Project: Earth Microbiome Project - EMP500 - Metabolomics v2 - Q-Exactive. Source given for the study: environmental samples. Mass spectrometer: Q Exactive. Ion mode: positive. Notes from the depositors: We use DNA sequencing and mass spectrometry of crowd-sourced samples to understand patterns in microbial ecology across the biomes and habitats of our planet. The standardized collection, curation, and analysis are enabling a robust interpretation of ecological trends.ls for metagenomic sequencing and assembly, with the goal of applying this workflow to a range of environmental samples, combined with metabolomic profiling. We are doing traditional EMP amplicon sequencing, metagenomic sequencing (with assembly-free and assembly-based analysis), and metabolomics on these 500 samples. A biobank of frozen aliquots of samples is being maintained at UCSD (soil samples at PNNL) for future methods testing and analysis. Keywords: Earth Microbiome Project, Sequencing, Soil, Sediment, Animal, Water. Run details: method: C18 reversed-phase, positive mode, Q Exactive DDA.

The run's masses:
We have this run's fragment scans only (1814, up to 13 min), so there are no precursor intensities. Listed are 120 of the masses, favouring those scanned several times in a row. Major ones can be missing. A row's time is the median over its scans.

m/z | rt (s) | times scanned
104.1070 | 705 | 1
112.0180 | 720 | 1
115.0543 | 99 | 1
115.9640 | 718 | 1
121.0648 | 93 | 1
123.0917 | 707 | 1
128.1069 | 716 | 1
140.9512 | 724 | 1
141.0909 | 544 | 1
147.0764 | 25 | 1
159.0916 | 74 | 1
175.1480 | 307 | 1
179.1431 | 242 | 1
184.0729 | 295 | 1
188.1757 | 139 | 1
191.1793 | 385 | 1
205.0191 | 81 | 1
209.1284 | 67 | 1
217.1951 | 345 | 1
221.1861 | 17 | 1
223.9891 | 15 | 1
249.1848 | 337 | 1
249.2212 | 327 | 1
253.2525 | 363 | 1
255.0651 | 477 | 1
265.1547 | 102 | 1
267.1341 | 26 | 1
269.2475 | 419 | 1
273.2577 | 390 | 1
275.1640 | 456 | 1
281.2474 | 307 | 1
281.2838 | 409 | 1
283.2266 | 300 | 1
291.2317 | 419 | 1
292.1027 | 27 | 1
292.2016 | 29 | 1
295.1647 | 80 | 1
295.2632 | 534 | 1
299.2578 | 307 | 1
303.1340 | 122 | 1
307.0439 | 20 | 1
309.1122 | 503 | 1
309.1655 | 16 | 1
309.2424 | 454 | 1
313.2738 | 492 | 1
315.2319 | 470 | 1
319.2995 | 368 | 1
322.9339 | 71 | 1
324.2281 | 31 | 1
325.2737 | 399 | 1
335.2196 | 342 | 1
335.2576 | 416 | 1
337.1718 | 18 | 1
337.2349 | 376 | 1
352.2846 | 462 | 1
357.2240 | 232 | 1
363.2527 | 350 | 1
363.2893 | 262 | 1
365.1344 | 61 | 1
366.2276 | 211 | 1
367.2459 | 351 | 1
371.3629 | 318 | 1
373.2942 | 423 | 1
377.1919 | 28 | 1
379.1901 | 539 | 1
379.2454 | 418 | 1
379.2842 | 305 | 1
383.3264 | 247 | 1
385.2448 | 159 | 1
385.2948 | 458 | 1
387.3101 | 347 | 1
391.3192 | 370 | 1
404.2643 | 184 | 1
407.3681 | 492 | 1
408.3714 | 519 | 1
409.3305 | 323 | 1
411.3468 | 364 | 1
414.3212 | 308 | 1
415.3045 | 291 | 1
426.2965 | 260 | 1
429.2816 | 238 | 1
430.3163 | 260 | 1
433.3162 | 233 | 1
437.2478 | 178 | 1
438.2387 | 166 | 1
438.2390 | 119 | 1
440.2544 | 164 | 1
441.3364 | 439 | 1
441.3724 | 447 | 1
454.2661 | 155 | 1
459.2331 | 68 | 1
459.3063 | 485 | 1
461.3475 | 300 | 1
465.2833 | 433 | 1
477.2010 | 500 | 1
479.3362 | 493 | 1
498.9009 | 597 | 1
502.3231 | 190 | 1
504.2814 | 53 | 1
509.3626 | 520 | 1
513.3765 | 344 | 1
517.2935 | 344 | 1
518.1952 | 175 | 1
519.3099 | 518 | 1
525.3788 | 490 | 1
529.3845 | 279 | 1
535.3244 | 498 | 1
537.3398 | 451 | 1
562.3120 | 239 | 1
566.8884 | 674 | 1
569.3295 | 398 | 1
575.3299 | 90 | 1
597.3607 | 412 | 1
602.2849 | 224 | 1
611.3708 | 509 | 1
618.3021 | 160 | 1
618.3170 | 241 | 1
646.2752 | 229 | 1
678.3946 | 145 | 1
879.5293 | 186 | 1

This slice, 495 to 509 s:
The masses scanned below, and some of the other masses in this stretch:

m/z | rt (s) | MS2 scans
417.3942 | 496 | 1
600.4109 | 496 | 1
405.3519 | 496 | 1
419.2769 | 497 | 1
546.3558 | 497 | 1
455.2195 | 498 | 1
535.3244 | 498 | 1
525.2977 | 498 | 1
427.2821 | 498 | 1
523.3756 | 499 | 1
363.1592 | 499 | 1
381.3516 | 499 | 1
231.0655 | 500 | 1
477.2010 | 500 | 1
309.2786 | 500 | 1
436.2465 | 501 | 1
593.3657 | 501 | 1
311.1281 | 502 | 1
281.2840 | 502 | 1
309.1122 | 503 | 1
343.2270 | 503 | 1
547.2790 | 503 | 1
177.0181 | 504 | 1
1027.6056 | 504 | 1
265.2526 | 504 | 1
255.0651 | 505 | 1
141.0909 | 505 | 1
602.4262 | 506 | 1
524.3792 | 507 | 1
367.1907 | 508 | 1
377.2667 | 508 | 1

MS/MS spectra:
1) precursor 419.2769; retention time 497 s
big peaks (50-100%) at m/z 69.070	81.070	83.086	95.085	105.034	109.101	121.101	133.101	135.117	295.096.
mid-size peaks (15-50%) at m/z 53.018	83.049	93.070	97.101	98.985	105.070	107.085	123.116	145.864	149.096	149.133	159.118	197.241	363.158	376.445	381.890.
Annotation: Small ions: 149.133 C11H17+, 149.096 C10H13O+, 133.101 C10H13+, 123.116 C9H15+, 109.101 C8H13+, 107.085 C8H11+, 105.070 C8H9+, 97.101 C7H13+, 95.085 C7H11+, 93.070 C7H9+, 83.086 C6H11+, 83.049 C5H7O+, 81.070 C6H9+, 69.070 C5H9+. Tentative formulas, best first: C23H40NaO5+, score 0.09.

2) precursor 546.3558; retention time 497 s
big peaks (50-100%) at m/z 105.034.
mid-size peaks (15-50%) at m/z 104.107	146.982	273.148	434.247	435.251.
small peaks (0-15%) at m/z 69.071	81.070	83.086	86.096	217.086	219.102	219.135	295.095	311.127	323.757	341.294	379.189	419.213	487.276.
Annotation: Ion formula probably C30H53KNO5+. This ion alone may not settle the call. Confidence 0.52.
Peaks: m/z 69.071 C5H9+ | m/z 81.070 C6H9+ | m/z 83.086 C6H11+ | m/z 86.096 C5H12N+ | m/z 104.107 C5H14NO+ | m/z 105.034 C7H5O+ | m/z 217.086 C13H13O3+ | m/z 219.102 C13H15O3+ | m/z 273.148 C17H21O3+ | m/z 295.095 C13H20KO5+ | m/z 435.251 C23H40KO5+

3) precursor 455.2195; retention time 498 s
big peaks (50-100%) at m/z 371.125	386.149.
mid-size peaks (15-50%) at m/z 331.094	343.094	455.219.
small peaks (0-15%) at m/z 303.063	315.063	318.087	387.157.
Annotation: Ion C28H32NaO4+, likely [M+Na]+ of C28H32O4; structure open. Confidence 0.97.
Chance of each structure for C28H32O4 [M+Na]+: CC(C)=CCC1(CC=C(C)C)C(O)=C(C(=O)c2ccccc2)C(=O)C2=C1OC(C)(C)C=C2: 46% | CC(C)=CCOc1cccc2c(=O)c3c(OCC=C(C)C)c(CC=C(C)C)ccc3oc12: 3% | other: 51%
Peaks: m/z 303.063 C17H12NaO4+ | m/z 315.063 C18H12NaO4+ | m/z 331.094 C19H16NaO4+ | m/z 343.094 C20H16NaO4+ | m/z 371.125 C22H20NaO4+ loss of C6H12 | m/z 386.149 C23H23NaO4+• | m/z 387.157 C23H24NaO4+ loss of C5H8 | m/z 455.219 C28H32NaO4+ precursor

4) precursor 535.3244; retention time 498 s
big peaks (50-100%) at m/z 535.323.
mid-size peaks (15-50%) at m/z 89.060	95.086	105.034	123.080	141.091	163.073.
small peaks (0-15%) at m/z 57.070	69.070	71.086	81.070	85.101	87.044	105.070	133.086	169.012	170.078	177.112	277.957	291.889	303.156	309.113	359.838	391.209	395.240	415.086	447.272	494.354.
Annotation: Ion formula probably C28H48NaO8+. This ion alone may not settle the call. Confidence 0.74.
Peaks: m/z 57.070 C4H9+ | m/z 69.070 C5H9+ | m/z 71.086 C5H11+ | m/z 81.070 C6H9+ | m/z 85.101 C6H13+ | m/z 87.044 C4H7O2+ | m/z 95.086 C7H11+ | m/z 105.034 C7H5O+ | m/z 105.070 C8H9+ | m/z 123.080 C8H11O+ | m/z 141.091 C8H13O2+ | m/z 163.073 C8H12NaO2+ | m/z 169.012 C5H6NaO5+ | m/z 303.156 C16H24NaO4+ | m/z 391.209 C20H32NaO6+ | m/z 395.240 C20H36NaO6+ | m/z 447.272 C24H40NaO6+ loss of C4H8O2 | m/z 535.323 C28H48NaO8+ precursor

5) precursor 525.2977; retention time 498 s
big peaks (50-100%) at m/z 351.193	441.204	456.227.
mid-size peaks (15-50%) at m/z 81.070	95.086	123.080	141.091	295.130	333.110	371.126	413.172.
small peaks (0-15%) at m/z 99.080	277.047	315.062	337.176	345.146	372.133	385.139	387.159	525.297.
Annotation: Ion C33H42NaO4+, likely [M+Na]+ of C33H42O4; structure open. A better scan would help confirm this. Confidence 0.80.
Chance of each structure for C33H42O4 [M+Na]+: Nemorosone, CC(C)=CCC1=C(O)C2(CC=C(C)C)CC(CC=C(C)C)C(C)(C)C(C(=O)c3ccccc3)(C1=O)C2=O: 7% | 7-epiclusianone, CC(C)=CCC1CC2(CC=C(C)C)C(=O)C(C(=O)c3ccccc3)=C(O)C(CC=C(C)C)(C2=O)C1(C)C: 3% | other: 90%
Peaks: m/z 81.070 C6H9+ | m/z 95.086 C7H11+ | m/z 99.080 C6H11O+ | m/z 123.080 C8H11O+ | m/z 141.091 C8H13O2+ | m/z 277.047 C15H10NaO4+ | m/z 295.130 C17H20NaO3+ | m/z 315.062 C18H12NaO4+ | m/z 333.110 C19H18NaO4+ | m/z 337.176 C20H26NaO3+ | m/z 345.146 C21H22NaO3+ | m/z 351.193 C21H28NaO3+ | m/z 371.126 C22H20NaO4+ | m/z 372.133 C22H21NaO4+• | m/z 413.172 C25H26NaO4+ | m/z 441.204 C27H30NaO4+ loss of C6H12 | m/z 456.227 C28H33NaO4+• | m/z 525.297 C33H42NaO4+ precursor

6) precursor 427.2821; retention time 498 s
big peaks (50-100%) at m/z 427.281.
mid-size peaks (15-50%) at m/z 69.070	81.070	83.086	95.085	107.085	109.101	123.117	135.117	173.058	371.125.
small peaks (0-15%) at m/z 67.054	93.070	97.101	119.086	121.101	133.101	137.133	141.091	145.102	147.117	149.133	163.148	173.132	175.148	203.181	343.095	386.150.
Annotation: Small ions: 173.132 C13H17+, 163.148 C12H19+, 149.133 C11H17+, 147.117 C11H15+, 141.091 C8H13O2+, 137.133 C10H17+, 133.101 C10H13+, 123.117 C9H15+, 119.086 C9H11+, 109.101 C8H13+, 107.085 C8H11+, 97.101 C7H13+, 95.085 C7H11+, 93.070 C7H9+, 83.086 C6H11+, 81.070 C6H9+, 69.070 C5H9+, 67.054 C5H7+. Tentative formulas, best first: C20H44O7P+, score 0.21.

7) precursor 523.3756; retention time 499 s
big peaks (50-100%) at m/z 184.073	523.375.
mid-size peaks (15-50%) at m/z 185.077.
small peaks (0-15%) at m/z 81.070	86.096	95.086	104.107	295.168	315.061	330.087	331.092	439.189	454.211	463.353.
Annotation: Small ions: 104.107 C5H14NO+, 95.086 C7H11+, 86.096 C5H12N+, 81.070 C6H9+.

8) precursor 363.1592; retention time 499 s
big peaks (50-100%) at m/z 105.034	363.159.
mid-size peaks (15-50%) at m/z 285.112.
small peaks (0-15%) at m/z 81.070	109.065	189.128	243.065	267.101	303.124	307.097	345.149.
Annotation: Ion formula C23H23O4+; adduct and structure open. Confidence 0.99. Class: Benzene and substituted derivatives.
Peaks: m/z 81.070 C6H9+ | m/z 105.034 C7H5O+ | m/z 109.065 C7H9O+ | m/z 189.128 C13H17O+ | m/z 243.065 C14H11O4+ | m/z 267.101 C17H15O3+ loss of C6H8O | m/z 285.112 C17H17O4+ loss of C6H6 | m/z 307.097 C19H15O4+ loss of C4H8 | m/z 345.149 C23H21O3+ loss of H2O | m/z 363.159 C23H23O4+ precursor

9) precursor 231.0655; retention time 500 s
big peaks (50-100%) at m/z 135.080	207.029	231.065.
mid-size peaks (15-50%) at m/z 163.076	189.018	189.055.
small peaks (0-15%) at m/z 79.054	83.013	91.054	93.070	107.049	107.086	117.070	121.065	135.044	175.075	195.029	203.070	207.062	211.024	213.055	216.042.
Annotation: Ion formula C13H11O4+; adduct and structure open.

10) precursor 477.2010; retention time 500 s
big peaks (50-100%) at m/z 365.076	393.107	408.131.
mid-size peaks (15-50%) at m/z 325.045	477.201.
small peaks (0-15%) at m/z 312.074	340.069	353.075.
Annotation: Appears at about the same time as scan 3, and the two masses fit one molecule, C28H32O4, as [M+Na]+ there and [M+2Na-H]+ here. Going by this scan only: Tentative formulas, best first: C23H35NaO7P+, score 0.34.

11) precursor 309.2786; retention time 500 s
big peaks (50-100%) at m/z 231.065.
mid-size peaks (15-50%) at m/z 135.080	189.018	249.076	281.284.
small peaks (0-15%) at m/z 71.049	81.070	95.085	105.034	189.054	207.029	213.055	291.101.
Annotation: Ion formula C20H37O2+; adduct and structure open. A better scan would help confirm this. Some main peaks are unassigned, so the spectrum may be mixed.

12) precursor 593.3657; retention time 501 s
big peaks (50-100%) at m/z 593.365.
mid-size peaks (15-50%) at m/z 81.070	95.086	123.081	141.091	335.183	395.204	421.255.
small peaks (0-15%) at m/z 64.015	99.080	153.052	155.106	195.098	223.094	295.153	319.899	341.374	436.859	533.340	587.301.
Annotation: Small ions: 155.106 C9H15O2+, 141.091 C8H13O2+, 123.081 C8H11O+, 99.080 C6H11O+, 95.086 C7H11+, 81.070 C6H9+. Tentative formulas, best first: C31H54NaO9+, score 0.50.

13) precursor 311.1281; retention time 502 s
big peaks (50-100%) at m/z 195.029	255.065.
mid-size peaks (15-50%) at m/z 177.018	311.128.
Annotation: Ion formula C19H19O4+; adduct and structure open. May be an in-source fragment.

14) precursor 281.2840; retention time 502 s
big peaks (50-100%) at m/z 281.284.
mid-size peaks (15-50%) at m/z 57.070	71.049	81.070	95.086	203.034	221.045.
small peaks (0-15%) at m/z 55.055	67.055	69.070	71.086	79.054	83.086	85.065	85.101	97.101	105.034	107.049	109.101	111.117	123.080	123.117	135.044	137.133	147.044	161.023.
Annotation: Ion formula C19H37O+; adduct and structure open. Confidence 1.00.
Peaks: m/z 55.055 C4H7+ | m/z 57.070 C4H9+ | m/z 67.055 C5H7+ | m/z 69.070 C5H9+ | m/z 71.049 C4H7O+ | m/z 71.086 C5H11+ | m/z 79.054 C6H7+ | m/z 81.070 C6H9+ | m/z 83.086 C6H11+ | m/z 85.065 C5H9O+ | m/z 85.101 C6H13+ | m/z 95.086 C7H11+ | m/z 97.101 C7H13+ | m/z 109.101 C8H13+ | m/z 111.117 C8H15+ | m/z 123.117 C9H15+ | m/z 137.133 C10H17+ | m/z 281.284 C19H37O+ precursor

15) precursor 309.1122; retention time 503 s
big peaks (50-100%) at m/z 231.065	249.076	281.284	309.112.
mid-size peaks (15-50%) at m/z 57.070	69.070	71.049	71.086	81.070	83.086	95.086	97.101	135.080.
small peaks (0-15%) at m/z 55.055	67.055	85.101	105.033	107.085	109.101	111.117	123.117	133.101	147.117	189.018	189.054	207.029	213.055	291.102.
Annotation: Ion C19H17O4+, likely [M+H]+ of C19H16O4; structure open. A better scan would help confirm this. Confidence 0.91.
Peaks: m/z 55.055 C4H7+ | m/z 57.070 C4H9+ | m/z 67.055 C5H7+ | m/z 69.070 C5H9+ | m/z 71.049 C4H7O+ | m/z 81.070 C6H9+ | m/z 95.086 C7H11+ | m/z 105.033 C7H5O+ | m/z 107.085 C8H11+ | m/z 135.080 C9H11O+ | m/z 189.054 C11H9O3+ | m/z 213.055 C13H9O3+ loss of C6H8O | m/z 231.065 C13H11O4+ loss of C6H6 | m/z 291.102 C19H15O3+ loss of H2O | m/z 309.112 C19H17O4+ precursor

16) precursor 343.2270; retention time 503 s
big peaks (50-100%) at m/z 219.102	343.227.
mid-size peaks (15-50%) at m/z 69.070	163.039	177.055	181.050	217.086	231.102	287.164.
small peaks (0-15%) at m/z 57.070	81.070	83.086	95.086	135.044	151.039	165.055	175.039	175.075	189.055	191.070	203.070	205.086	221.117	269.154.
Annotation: Ion formula C22H31O3+; adduct and structure open. Confidence 1.00.
Peaks: m/z 57.070 C4H9+ | m/z 69.070 C5H9+ | m/z 81.070 C6H9+ | m/z 83.086 C6H11+ | m/z 95.086 C7H11+ | m/z 135.044 C8H7O2+ | m/z 151.039 C8H7O3+ | m/z 163.039 C9H7O3+ | m/z 165.055 C9H9O3+ | m/z 175.039 C10H7O3+ | m/z 175.075 C11H11O2+ | m/z 177.055 C10H9O3+ | m/z 189.055 C11H9O3+ | m/z 191.070 C11H11O3+ | m/z 203.070 C12H11O3+ | m/z 205.086 C12H13O3+ | m/z 217.086 C13H13O3+ | m/z 219.102 C13H15O3+ | m/z 221.117 C13H17O3+ | m/z 231.102 C14H15O3+ | m/z 269.154 C18H21O2+ loss of C4H10O | m/z 287.164 C18H23O3+ loss of C4H8 | m/z 343.227 C22H31O3+ precursor

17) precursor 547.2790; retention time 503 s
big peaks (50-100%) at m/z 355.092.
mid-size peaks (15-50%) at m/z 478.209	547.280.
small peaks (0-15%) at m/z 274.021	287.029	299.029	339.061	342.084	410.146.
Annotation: Ion formula probably C30H45KNaO5+. This ion alone may not settle the call. Confidence 0.51.
Peaks: m/z 339.061 C15H17KNaO5+ | m/z 355.092 C16H21KNaO5+ | m/z 478.209 C25H36KNaO5+• | m/z 547.280 C30H45KNaO5+ precursor

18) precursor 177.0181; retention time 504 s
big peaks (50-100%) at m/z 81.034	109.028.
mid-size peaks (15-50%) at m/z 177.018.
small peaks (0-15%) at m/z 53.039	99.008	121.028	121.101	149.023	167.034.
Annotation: Ion formula C9H5O4+; adduct and structure open. Confidence 0.99.
Peaks: m/z 121.028 C7H5O2+ loss of C2O2 | m/z 149.023 C8H5O3+ loss of CO | m/z 177.018 C9H5O4+ precursor

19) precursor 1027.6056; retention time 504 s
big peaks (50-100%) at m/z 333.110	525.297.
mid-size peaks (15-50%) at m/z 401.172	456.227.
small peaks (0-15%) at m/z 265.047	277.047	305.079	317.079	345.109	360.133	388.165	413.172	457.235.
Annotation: Ion C66H84NaO8+, likely [2M+Na]+ of C33H42O4; structure open. This ion alone may not settle the call. Confidence 0.77.
Peaks: m/z 265.047 C14H10NaO4+ | m/z 277.047 C15H10NaO4+ | m/z 305.079 C17H14NaO4+ | m/z 317.079 C18H14NaO4+ | m/z 333.110 C19H18NaO4+ | m/z 345.109 C20H18NaO4+ | m/z 401.172 C24H26NaO4+ | m/z 413.172 C25H26NaO4+ | m/z 456.227 C28H33NaO4+• | m/z 457.235 C28H34NaO4+

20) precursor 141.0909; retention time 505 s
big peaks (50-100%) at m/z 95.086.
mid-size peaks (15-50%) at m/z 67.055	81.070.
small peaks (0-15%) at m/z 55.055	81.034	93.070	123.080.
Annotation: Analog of FA 9:2; mass difference -14.0157, -CH2. That gives C8H12O2 ([M+H]+). Most simply one CH2 fewer (demethylated form or lower homolog), position undetermined. The link is tentative.
Peaks: m/z 55.055 C4H7+ loss of C4H6O2 | m/z 67.055 C5H7+ loss of C3H6O2 | m/z 81.034 C5H5O+ loss of C3H8O | m/z 81.070 C6H9+ loss of C2H4O2 | m/z 93.070 C7H9+ loss of CH4O2 | m/z 95.086 C7H11+ loss of CH2O2 | m/z 123.080 C8H11O+ loss of H2O

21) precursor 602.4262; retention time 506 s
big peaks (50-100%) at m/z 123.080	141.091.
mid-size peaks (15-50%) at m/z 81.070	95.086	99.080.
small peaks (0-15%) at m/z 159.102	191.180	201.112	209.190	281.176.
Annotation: Tentative formulas, best first: C32H60NO9+, score 0.77. The first would be C32H56O9 as [M+NH4]+. Under C32H60NO9+: fragments: 281.176 C16H25O4+, 209.190 C14H25O+, 201.112 C10H17O4+, 191.180 C14H23+, 159.102 C8H15O3+, 141.091 C8H13O2+, 123.080 C8H11O+, 99.080 C6H11O+, 95.086 C7H11+, 81.070 C6H9+.

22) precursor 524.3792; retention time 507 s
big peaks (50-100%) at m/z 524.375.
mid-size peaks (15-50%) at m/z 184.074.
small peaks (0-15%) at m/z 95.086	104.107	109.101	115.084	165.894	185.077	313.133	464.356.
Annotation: Small ions: 109.101 C8H13+, 104.107 C5H14NO+, 95.086 C7H11+.

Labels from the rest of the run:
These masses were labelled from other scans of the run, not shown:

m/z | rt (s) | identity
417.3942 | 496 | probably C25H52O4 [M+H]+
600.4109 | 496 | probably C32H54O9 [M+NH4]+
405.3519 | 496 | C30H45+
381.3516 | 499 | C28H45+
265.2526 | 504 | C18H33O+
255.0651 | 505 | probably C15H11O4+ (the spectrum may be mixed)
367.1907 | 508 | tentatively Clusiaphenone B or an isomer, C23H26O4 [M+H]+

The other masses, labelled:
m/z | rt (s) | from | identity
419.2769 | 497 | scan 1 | unknown
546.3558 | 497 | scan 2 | tentatively C30H53KNO5+
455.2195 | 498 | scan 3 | probably C28H32O4 [M+Na]+
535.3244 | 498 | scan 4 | tentatively C28H48NaO8+
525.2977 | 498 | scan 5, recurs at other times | probably C33H42O4 [M+Na]+ (perhaps background, or a peak's tail)
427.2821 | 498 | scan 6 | unknown
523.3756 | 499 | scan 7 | unknown
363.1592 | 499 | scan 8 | C23H23O4+
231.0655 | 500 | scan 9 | probably C13H11O4+
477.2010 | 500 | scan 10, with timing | probably [M+2Na-H]+ of the molecule that gives 455.2195 (C28H32O4)
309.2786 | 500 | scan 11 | probably C20H37O2+ (the spectrum may be mixed)
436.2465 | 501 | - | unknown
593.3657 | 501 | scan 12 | unknown
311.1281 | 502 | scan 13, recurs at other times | probably C19H19O4+ (perhaps background, or a peak's tail)
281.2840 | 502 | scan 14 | C19H37O+
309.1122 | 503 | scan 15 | probably C19H16O4 [M+H]+
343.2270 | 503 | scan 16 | C22H31O3+
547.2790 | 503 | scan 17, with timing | tentatively C30H45KNaO5+, though it may just be [M+2Na-H]+ of the molecule that gives 1027.6056 (C33H42O4)
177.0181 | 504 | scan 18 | C9H5O4+
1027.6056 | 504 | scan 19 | probably C33H42O4 [2M+Na]+
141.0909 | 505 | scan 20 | probably C8H12O2 [M+H]+
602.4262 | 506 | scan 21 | unknown
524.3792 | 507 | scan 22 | unknown
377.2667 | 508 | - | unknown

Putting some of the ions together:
- At 498 s, 2 masses probably come from one molecule, C28H32O4: 455.2195 [M+Na]+ and 477.2010 [M+2Na-H]+.